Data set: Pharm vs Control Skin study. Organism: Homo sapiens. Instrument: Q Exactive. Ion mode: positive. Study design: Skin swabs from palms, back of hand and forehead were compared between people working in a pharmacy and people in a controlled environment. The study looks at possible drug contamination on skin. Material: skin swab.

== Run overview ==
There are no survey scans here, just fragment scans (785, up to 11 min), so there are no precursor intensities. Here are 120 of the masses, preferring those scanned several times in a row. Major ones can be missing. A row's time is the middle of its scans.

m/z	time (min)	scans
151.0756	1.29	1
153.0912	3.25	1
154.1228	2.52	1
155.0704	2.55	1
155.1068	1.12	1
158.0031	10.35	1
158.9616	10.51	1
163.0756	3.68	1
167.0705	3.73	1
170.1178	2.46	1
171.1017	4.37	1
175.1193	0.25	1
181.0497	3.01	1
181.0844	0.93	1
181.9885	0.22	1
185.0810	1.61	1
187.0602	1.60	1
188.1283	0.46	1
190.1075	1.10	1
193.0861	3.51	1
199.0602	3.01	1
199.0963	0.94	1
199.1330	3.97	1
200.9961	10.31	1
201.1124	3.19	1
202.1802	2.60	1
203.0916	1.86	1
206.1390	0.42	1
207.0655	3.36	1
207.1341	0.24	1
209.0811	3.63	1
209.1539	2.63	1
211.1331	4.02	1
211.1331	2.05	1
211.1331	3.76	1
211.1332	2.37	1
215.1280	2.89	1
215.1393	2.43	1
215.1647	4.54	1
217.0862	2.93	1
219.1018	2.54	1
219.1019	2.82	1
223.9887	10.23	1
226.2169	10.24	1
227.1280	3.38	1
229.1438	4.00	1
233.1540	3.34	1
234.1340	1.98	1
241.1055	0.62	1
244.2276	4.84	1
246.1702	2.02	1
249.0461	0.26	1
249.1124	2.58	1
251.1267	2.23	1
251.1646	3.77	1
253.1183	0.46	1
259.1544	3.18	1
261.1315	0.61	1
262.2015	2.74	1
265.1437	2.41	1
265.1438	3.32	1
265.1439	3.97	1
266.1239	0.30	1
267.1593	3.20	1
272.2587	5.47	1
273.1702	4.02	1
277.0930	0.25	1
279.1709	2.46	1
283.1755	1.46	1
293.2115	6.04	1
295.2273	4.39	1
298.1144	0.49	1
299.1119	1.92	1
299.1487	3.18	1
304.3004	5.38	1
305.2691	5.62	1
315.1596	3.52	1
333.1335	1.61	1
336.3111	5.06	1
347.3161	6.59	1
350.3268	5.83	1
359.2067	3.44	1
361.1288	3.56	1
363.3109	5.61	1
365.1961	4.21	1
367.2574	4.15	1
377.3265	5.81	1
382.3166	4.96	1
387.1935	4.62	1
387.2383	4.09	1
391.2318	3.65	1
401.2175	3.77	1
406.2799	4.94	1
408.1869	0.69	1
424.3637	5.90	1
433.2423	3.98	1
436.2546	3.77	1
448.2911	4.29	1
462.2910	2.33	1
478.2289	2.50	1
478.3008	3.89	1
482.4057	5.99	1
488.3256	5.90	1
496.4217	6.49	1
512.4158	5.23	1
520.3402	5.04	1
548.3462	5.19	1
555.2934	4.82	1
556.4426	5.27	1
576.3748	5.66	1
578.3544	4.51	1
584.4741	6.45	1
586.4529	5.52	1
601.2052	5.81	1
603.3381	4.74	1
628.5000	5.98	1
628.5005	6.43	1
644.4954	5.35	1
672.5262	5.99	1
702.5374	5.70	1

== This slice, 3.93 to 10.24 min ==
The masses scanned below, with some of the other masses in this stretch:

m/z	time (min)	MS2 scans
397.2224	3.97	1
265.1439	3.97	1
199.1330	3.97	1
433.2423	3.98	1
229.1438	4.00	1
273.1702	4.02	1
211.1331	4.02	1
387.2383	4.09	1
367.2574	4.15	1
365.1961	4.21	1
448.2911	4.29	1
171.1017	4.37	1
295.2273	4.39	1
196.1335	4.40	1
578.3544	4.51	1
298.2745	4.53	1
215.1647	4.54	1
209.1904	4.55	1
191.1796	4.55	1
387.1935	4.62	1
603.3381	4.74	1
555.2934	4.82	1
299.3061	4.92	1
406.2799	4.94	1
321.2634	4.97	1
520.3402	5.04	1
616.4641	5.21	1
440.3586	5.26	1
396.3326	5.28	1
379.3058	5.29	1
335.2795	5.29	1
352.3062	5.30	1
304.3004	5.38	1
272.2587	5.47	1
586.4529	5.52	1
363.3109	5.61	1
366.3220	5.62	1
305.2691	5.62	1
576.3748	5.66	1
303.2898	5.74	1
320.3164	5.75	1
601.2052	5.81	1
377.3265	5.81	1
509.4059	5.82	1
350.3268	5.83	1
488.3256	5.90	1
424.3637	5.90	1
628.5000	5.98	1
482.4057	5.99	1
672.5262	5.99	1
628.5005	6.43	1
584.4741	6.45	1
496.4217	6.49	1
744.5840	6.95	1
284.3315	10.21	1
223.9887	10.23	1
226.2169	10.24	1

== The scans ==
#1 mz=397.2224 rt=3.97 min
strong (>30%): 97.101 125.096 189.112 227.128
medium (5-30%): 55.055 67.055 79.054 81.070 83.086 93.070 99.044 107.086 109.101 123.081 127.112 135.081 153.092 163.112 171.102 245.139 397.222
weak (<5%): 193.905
The ion is C21H33O7+. Another ion of the same compound would help confirm this.
Assigned peaks:
55.055 = C4H7+
67.055 = C5H7+
79.054 = C6H7+
81.070 = C6H9+
83.086 = C6H11+
93.070 = C7H9+
97.101 = C7H13+
99.044 = C5H7O2+
107.086 = C8H11+
109.101 = C8H13+
123.081 = C8H11O+
125.096 = C8H13O+
127.112 = C8H15O+
135.081 = C9H11O+
153.092 = C9H13O2+
163.112 = C11H15O+
171.102 = C9H15O3+
189.112 = C9H17O4+
227.128 = C12H19O4+ (C9H14O3 lost)
245.139 = C12H21O5+ (C9H12O2 lost)
397.222 = C21H33O7+ (precursor)

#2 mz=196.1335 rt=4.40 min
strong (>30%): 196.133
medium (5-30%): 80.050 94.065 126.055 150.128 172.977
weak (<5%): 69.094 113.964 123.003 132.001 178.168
The ion is C11H18NO2+.
Assigned peaks:
80.050 = C5H6N+ (C6H12O2 lost)
94.065 = C6H8N+ (C5H10O2 lost)
126.055 = C6H8NO2+ (C5H10 lost)
150.128 = C10H16N+ (CH2O2 lost)
196.133 = C11H18NO2+ (precursor)

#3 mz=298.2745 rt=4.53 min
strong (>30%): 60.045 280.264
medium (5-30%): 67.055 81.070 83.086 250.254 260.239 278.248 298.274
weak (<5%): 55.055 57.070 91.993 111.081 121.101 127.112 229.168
The ion is C18H36NO2+.
Assigned peaks:
55.055 = C4H7+
57.070 = C4H9+
60.045 = C2H6NO+
67.055 = C5H7+
81.070 = C6H9+
83.086 = C6H11+
111.081 = C7H11O+ (C11H25NO lost)
250.254 = C17H32N+ (CH4O2 lost)
280.264 = C18H34NO+ (H2O lost)
298.274 = C18H36NO2+ (precursor)

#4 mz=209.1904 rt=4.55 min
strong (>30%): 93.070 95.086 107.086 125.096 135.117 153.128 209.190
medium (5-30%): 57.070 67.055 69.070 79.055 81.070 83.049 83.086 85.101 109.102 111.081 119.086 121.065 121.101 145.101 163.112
The ion is C14H25O+.
Assigned peaks:
57.070 = C4H9+ (C10H16O lost)
67.055 = C5H7+ (C9H18O lost)
69.070 = C5H9+ (C9H16O lost)
79.055 = C6H7+ (C8H18O lost)
81.070 = C6H9+ (C8H16O lost)
83.049 = C5H7O+ (C9H18 lost)
83.086 = C6H11+ (C8H14O lost)
85.101 = C6H13+ (C8H12O lost)
93.070 = C7H9+ (C7H16O lost)
95.086 = C7H11+ (C7H14O lost)
107.086 = C8H11+ (C6H14O lost)
109.102 = C8H13+ (C6H12O lost)
111.081 = C7H11O+ (C7H14 lost)
121.101 = C9H13+ (C5H12O lost)
125.096 = C8H13O+ (C6H12 lost)
135.117 = C10H15+ (C4H10O lost)
153.128 = C10H17O+ (C4H8 lost)
209.190 = C14H25O+ (precursor)

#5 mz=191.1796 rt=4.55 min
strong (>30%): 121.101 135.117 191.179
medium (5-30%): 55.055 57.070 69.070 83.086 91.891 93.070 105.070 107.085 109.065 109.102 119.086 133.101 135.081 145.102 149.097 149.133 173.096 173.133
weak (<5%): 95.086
The ion is C14H23+.
Assigned peaks:
55.055 = C4H7+ (C10H16 lost)
57.070 = C4H9+ (C10H14 lost)
69.070 = C5H9+ (C9H14 lost)
83.086 = C6H11+ (C8H12 lost)
93.070 = C7H9+ (C7H14 lost)
95.086 = C7H11+ (C7H12 lost)
105.070 = C8H9+ (C6H14 lost)
107.085 = C8H11+ (C6H12 lost)
109.102 = C8H13+ (C6H10 lost)
119.086 = C9H11+ (C5H12 lost)
121.101 = C9H13+ (C5H10 lost)
133.101 = C10H13+ (C4H10 lost)
135.117 = C10H15+ (C4H8 lost)
149.133 = C11H17+ (C3H6 lost)
191.179 = C14H23+ (precursor)

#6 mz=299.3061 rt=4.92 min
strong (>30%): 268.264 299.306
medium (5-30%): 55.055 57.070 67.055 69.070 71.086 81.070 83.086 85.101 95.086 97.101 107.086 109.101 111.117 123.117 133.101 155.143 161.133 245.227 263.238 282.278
Likely formula C18H38N2O ([M+H]+, ion C18H39N2O+).
Assigned peaks:
55.055 = C4H7+
57.070 = C4H9+
67.055 = C5H7+
69.070 = C5H9+
71.086 = C5H11+
81.070 = C6H9+
83.086 = C6H11+
85.101 = C6H13+
95.086 = C7H11+
97.101 = C7H13+
107.086 = C8H11+
109.101 = C8H13+
111.117 = C8H15+ (C10H24N2O lost)
123.117 = C9H15+
133.101 = C10H13+
155.143 = C10H19O+ (C8H20N2 lost)
161.133 = C12H17+
268.264 = C17H34NO+ (CH5N lost)
299.306 = C18H39N2O+ (precursor)
Possible structures for C18H38N2O [M+H]+ (probability):
N-[3-(methylamino)propyl]tetradecanamide, CCCCCCCCCCCCCC(=O)NCCCNC (0.32)
other (0.68)

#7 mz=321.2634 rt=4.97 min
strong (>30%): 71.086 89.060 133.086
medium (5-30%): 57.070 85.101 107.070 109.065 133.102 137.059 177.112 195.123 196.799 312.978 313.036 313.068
Likely formula C17H36O5 ([M+H]+, ion C17H37O5+). Likely class: Organooxygen compounds.
Assigned peaks:
57.070 = C4H9+
71.086 = C5H11+
85.101 = C6H13+
107.070 = C4H11O3+
109.065 = C7H9O+
133.102 = C10H13+
195.123 = C8H19O5+ (C9H18 lost)

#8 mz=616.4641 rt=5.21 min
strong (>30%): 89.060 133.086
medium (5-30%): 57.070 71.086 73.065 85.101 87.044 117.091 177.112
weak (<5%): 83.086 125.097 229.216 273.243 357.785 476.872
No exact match. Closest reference: Polidocanol, CCCCCCCCCCCCOCCOCCOCCOCCOCCOCCOCCOCCOCCO ([M+NH4]+ 600.4681), shifted by +15.9949 (+O). Formula C30H62O11, [M+NH4]+. Reads as an extra oxygen (hydroxylated or oxidized form). The formula is firmer than the structure.
Assigned peaks:
57.070 = C4H9+
71.086 = C5H11+
73.065 = C4H9O+
83.086 = C6H11+
85.101 = C6H13+
87.044 = C4H7O2+
89.060 = C4H9O2+
117.091 = C6H13O2+
133.086 = C6H13O3+
177.112 = C8H17O4+
229.216 = C14H29O2+
273.243 = C16H33O3+

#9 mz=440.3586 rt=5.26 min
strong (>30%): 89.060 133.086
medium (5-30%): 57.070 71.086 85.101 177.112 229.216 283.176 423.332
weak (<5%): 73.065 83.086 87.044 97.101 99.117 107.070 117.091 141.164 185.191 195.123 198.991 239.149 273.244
Likely formula C22H46O7 ([M+NH4]+, ion C22H50NO7+). Likely class: Organooxygen compounds.
Assigned peaks:
57.070 = C4H9+
71.086 = C5H11+
73.065 = C4H9O+
85.101 = C6H13+
89.060 = C4H9O2+
133.086 = C6H13O3+
177.112 = C8H17O4+
229.216 = C14H29O2+
283.176 = C12H27O7+ (C10H23N lost)
423.332 = C22H47O7+ (NH3 lost)
Possible structures for C22H46O7 [M+NH4]+ (probability):
CCCCCCCCCCOCCOCCOCCOCCOCCOCCO (0.44)
CC(C)CCCCCCCOCCOCCOCCOCCOCCOCCO (0.07)
other (0.49)

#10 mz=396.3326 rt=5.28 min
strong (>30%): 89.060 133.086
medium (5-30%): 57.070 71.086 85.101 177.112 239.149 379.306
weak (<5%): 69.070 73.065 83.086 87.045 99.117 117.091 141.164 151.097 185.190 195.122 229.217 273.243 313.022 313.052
Tentatively 2-[2-[2-[2-(2-decoxyethoxy)ethoxy]ethoxy]ethoxy]ethanol, CCCCCCCCCCOCCOCCOCCOCCOCCO or a related isomer (C20H42O6, [M+NH4]+). Likely class: Organooxygen compounds.
Assigned peaks:
57.070 = C4H9+
71.086 = C5H11+
73.065 = C4H9O+
85.101 = C6H13+
89.060 = C4H9O2+
133.086 = C6H13O3+
177.112 = C8H17O4+
239.149 = C10H23O6+ (C10H23N lost)
379.306 = C20H43O6+ (NH3 lost)

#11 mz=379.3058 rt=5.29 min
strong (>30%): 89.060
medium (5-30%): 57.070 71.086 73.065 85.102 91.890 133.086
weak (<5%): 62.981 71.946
Elutes with scan 10, and the two masses fit one molecule, C20H42O6, as [M+NH4]+ there and [M+H]+ here. That would make the ion C20H43O6+.
Assigned peaks:
57.070 = C4H9+
71.086 = C5H11+
73.065 = C4H9O+
85.102 = C6H13+
89.060 = C4H9O2+
133.086 = C6H13O3+

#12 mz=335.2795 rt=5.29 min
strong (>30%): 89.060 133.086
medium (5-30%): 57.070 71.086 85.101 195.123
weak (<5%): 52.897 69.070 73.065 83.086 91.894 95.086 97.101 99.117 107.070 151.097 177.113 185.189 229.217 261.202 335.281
Tentatively 2-[2-[2-(2-decoxyethoxy)ethoxy]ethoxy]ethanol, CCCCCCCCCCOCCOCCOCCOCCO or a related isomer (C18H38O5, [M+H]+). Likely class: Organooxygen compounds.
Assigned peaks:
57.070 = C4H9+
71.086 = C5H11+
85.101 = C6H13+
107.070 = C4H11O3+
151.097 = C6H15O4+ (C12H24O lost)
195.123 = C8H19O5+ (C10H20 lost)
335.281 = C18H39O5+ (precursor)

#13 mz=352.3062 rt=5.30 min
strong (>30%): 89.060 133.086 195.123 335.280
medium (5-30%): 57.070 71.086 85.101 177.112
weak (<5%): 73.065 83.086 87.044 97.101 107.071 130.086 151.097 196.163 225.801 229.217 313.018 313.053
Elutes with scan 12, and together they fit one molecule, C18H38O5, as [M+H]+ there and [M+NH4]+ here. So this ion is probably C18H42NO5+.
Assigned peaks:
57.070 = C4H9+
71.086 = C5H11+
85.101 = C6H13+
107.071 = C4H11O3+
151.097 = C6H15O4+
195.123 = C8H19O5+ (C10H23N lost)
335.280 = C18H39O5+ (NH3 lost)
Possible structures for C18H38O5 [M+NH4]+ (probability):
2-[2-[2-(2-decoxyethoxy)ethoxy]ethoxy]ethanol, CCCCCCCCCCOCCOCCOCCOCCO (0.37)
2-[2-[2-[2-(8-methylnonoxy)ethoxy]ethoxy]ethoxy]ethanol, CC(C)CCCCCCCOCCOCCOCCOCCO (0.05)
other (0.58)

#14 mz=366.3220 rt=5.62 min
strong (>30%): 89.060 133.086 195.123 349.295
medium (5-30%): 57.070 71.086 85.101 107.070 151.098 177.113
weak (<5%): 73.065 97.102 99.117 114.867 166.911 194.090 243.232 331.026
Likely formula C19H40O5 ([M+NH4]+, ion C19H44NO5+). Likely class: Organooxygen compounds.
Assigned peaks:
57.070 = C4H9+
71.086 = C5H11+
73.065 = C4H9O+
85.101 = C6H13+
107.070 = C4H11O3+
151.098 = C6H15O4+
195.123 = C8H19O5+ (C11H25N lost)
349.295 = C19H41O5+ (NH3 lost)
Possible structures for C19H40O5 [M+NH4]+ (probability):
2-[2-[2-(2-undecoxyethoxy)ethoxy]ethoxy]ethanol, CCCCCCCCCCCOCCOCCOCCOCCO (0.50)
2-[2-[2-[2-(9-methyldecoxy)ethoxy]ethoxy]ethoxy]ethanol, CC(C)CCCCCCCCOCCOCCOCCOCCO (0.04)
other (0.46)

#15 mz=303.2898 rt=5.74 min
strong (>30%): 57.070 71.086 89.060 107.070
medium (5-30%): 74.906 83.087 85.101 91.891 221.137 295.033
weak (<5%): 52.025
Tentatively 2-(2-tetradecoxyethoxy)ethanol, CCCCCCCCCCCCCCOCCOCCO or a related isomer (C18H38O3, [M+H]+). Likely class: Organooxygen compounds.
Assigned peaks:
57.070 = C4H9+
71.086 = C5H11+
83.087 = C6H11+
85.101 = C6H13+
107.070 = C4H11O3+ (C14H28 lost)
Possible structures for C18H38O3 [M+H]+ (probability):
2-(2-tetradecoxyethoxy)ethanol, CCCCCCCCCCCCCCOCCOCCO (0.35)
other (0.65)

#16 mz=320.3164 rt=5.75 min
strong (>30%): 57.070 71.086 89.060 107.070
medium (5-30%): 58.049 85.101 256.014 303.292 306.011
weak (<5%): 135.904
Elutes with scan 15, and together they fit one molecule, C18H38O3, as [M+H]+ there and [M+NH4]+ here. So this ion is probably C18H42NO3+.
Assigned peaks:
57.070 = C4H9+
71.086 = C5H11+
85.101 = C6H13+
107.070 = C4H11O3+
Possible structures for C18H38O3 [M+NH4]+ (probability):
2-(2-tetradecoxyethoxy)ethanol, CCCCCCCCCCCCCCOCCOCCO (0.50)
other (0.50)

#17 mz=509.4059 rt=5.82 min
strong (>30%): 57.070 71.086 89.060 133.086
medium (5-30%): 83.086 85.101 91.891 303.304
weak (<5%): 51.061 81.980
Likely formula C27H56O8 ([M+H]+, ion C27H57O8+). Likely class: Organooxygen compounds.
Assigned peaks:
57.070 = C4H9+
71.086 = C5H11+
83.086 = C6H11+
85.101 = C6H13+

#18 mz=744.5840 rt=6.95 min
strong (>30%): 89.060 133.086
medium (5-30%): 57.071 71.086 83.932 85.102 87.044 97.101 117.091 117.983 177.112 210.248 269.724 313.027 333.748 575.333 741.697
Tentatively CCCCCCCCCCCCCCCCOCCOCCOCCOCCOCCOCCOCCOCCOCCOCCOCCO or a related isomer (C38H78O12, [M+NH4]+). Likely class: Organooxygen compounds.
Assigned peaks:
57.071 = C4H9+
71.086 = C5H11+
85.102 = C6H13+
87.044 = C4H7O2+
89.060 = C4H9O2+
97.101 = C7H13+
117.091 = C6H13O2+
133.086 = C6H13O3+
177.112 = C8H17O4+

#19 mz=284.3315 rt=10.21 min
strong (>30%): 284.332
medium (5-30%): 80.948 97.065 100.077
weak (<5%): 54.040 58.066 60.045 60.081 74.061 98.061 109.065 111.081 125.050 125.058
Ion formula probably C19H42N+.

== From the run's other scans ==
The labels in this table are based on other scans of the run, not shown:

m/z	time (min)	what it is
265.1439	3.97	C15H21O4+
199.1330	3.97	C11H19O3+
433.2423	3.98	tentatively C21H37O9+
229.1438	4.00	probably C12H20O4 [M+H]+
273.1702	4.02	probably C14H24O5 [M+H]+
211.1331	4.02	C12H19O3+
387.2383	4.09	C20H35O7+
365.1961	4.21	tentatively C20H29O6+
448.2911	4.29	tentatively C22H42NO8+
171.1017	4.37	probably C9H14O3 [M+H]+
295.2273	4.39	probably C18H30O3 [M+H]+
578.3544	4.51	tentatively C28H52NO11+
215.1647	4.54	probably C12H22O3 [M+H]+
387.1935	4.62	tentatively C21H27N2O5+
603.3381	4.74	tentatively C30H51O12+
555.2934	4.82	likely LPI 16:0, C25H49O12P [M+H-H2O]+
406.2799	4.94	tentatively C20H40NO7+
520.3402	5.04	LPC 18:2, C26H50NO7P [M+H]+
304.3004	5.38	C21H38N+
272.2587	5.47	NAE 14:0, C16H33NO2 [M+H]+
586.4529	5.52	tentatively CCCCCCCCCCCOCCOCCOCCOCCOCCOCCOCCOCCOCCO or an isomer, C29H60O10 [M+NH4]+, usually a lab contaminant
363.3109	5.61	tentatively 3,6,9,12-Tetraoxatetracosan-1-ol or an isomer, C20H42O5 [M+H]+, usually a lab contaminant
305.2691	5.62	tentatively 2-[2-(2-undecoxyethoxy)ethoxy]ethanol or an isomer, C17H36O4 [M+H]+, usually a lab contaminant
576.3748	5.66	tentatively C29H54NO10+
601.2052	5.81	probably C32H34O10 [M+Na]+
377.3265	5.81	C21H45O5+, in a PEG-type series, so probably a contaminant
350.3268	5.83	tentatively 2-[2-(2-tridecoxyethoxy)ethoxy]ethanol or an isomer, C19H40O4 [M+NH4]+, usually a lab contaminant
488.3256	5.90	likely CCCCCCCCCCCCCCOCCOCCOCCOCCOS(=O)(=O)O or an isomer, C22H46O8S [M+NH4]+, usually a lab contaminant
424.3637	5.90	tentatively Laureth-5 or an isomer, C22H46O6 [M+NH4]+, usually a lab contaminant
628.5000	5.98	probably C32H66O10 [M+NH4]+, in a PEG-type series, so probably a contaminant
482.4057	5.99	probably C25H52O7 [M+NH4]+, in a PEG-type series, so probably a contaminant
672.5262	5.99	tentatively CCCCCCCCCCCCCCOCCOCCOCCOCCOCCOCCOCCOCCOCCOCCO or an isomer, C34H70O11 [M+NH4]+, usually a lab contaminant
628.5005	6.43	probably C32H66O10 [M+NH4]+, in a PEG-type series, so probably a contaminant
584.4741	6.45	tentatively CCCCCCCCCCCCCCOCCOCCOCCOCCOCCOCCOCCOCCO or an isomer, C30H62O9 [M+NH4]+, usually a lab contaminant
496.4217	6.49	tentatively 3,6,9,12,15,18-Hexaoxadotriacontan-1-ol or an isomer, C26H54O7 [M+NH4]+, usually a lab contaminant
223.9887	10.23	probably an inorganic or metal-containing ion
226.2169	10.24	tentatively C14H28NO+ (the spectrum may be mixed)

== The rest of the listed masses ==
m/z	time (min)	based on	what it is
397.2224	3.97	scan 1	probably C21H33O7+
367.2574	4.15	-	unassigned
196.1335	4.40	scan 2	C11H18NO2+
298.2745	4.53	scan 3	C18H36NO2+
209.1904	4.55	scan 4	C14H25O+
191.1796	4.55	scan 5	C14H23+
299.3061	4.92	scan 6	probably C18H38N2O [M+H]+
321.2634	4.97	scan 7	probably C17H36O5 [M+H]+
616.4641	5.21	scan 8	probably C30H62O11 [M+NH4]+, in a PEG-type series, so probably a contaminant
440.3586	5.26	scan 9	probably C22H46O7 [M+NH4]+, in a PEG-type series, so probably a contaminant
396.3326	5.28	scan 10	tentatively 2-[2-[2-[2-(2-decoxyethoxy)ethoxy]ethoxy]ethoxy]ethanol or an isomer, C20H42O6 [M+NH4]+, usually a lab contaminant
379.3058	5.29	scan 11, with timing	probably [M+H]+ of the molecule that gives 396.3326 (C20H42O6), usually a lab contaminant
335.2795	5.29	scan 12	tentatively 2-[2-[2-(2-decoxyethoxy)ethoxy]ethoxy]ethanol or an isomer, C18H38O5 [M+H]+, usually a lab contaminant
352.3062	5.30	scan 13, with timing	probably [M+NH4]+ of the molecule that gives 335.2795 (C18H38O5), usually a lab contaminant
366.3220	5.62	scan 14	probably C19H40O5 [M+NH4]+, in a PEG-type series, so probably a contaminant
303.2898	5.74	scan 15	tentatively 2-(2-tetradecoxyethoxy)ethanol or an isomer, C18H38O3 [M+H]+, usually a lab contaminant
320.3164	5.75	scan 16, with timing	probably [M+NH4]+ of the molecule that gives 303.2898 (tentatively 2-(2-tetradecoxyethoxy)ethanol or an isomer), usually a lab contaminant
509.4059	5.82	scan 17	probably C27H56O8 [M+H]+, in a PEG-type series, so probably a contaminant
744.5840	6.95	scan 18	tentatively CCCCCCCCCCCCCCCCOCCOCCOCCOCCOCCOCCOCCOCCOCCOCCOCCO or an isomer, C38H78O12 [M+NH4]+, usually a lab contaminant
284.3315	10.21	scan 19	tentatively C19H42N+

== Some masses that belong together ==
- At 5.28 min, 2 masses probably come from one molecule, tentatively 2-[2-[2-[2-(2-decoxyethoxy)ethoxy]ethoxy]ethoxy]ethanol or an isomer (C20H42O6), usually a lab contaminant: 396.3326 [M+NH4]+ and 379.3058 [M+H]+.
- At 5.29 min, 2 masses probably come from one molecule, tentatively 2-[2-[2-(2-decoxyethoxy)ethoxy]ethoxy]ethanol or an isomer (C18H38O5), usually a lab contaminant: 335.2795 [M+H]+ and 352.3062 [M+NH4]+.
- At 5.74 min, 2 masses probably come from one molecule, tentatively 2-(2-tetradecoxyethoxy)ethanol or an isomer (C18H38O3), usually a lab contaminant: 303.2898 [M+H]+ and 320.3164 [M+NH4]+.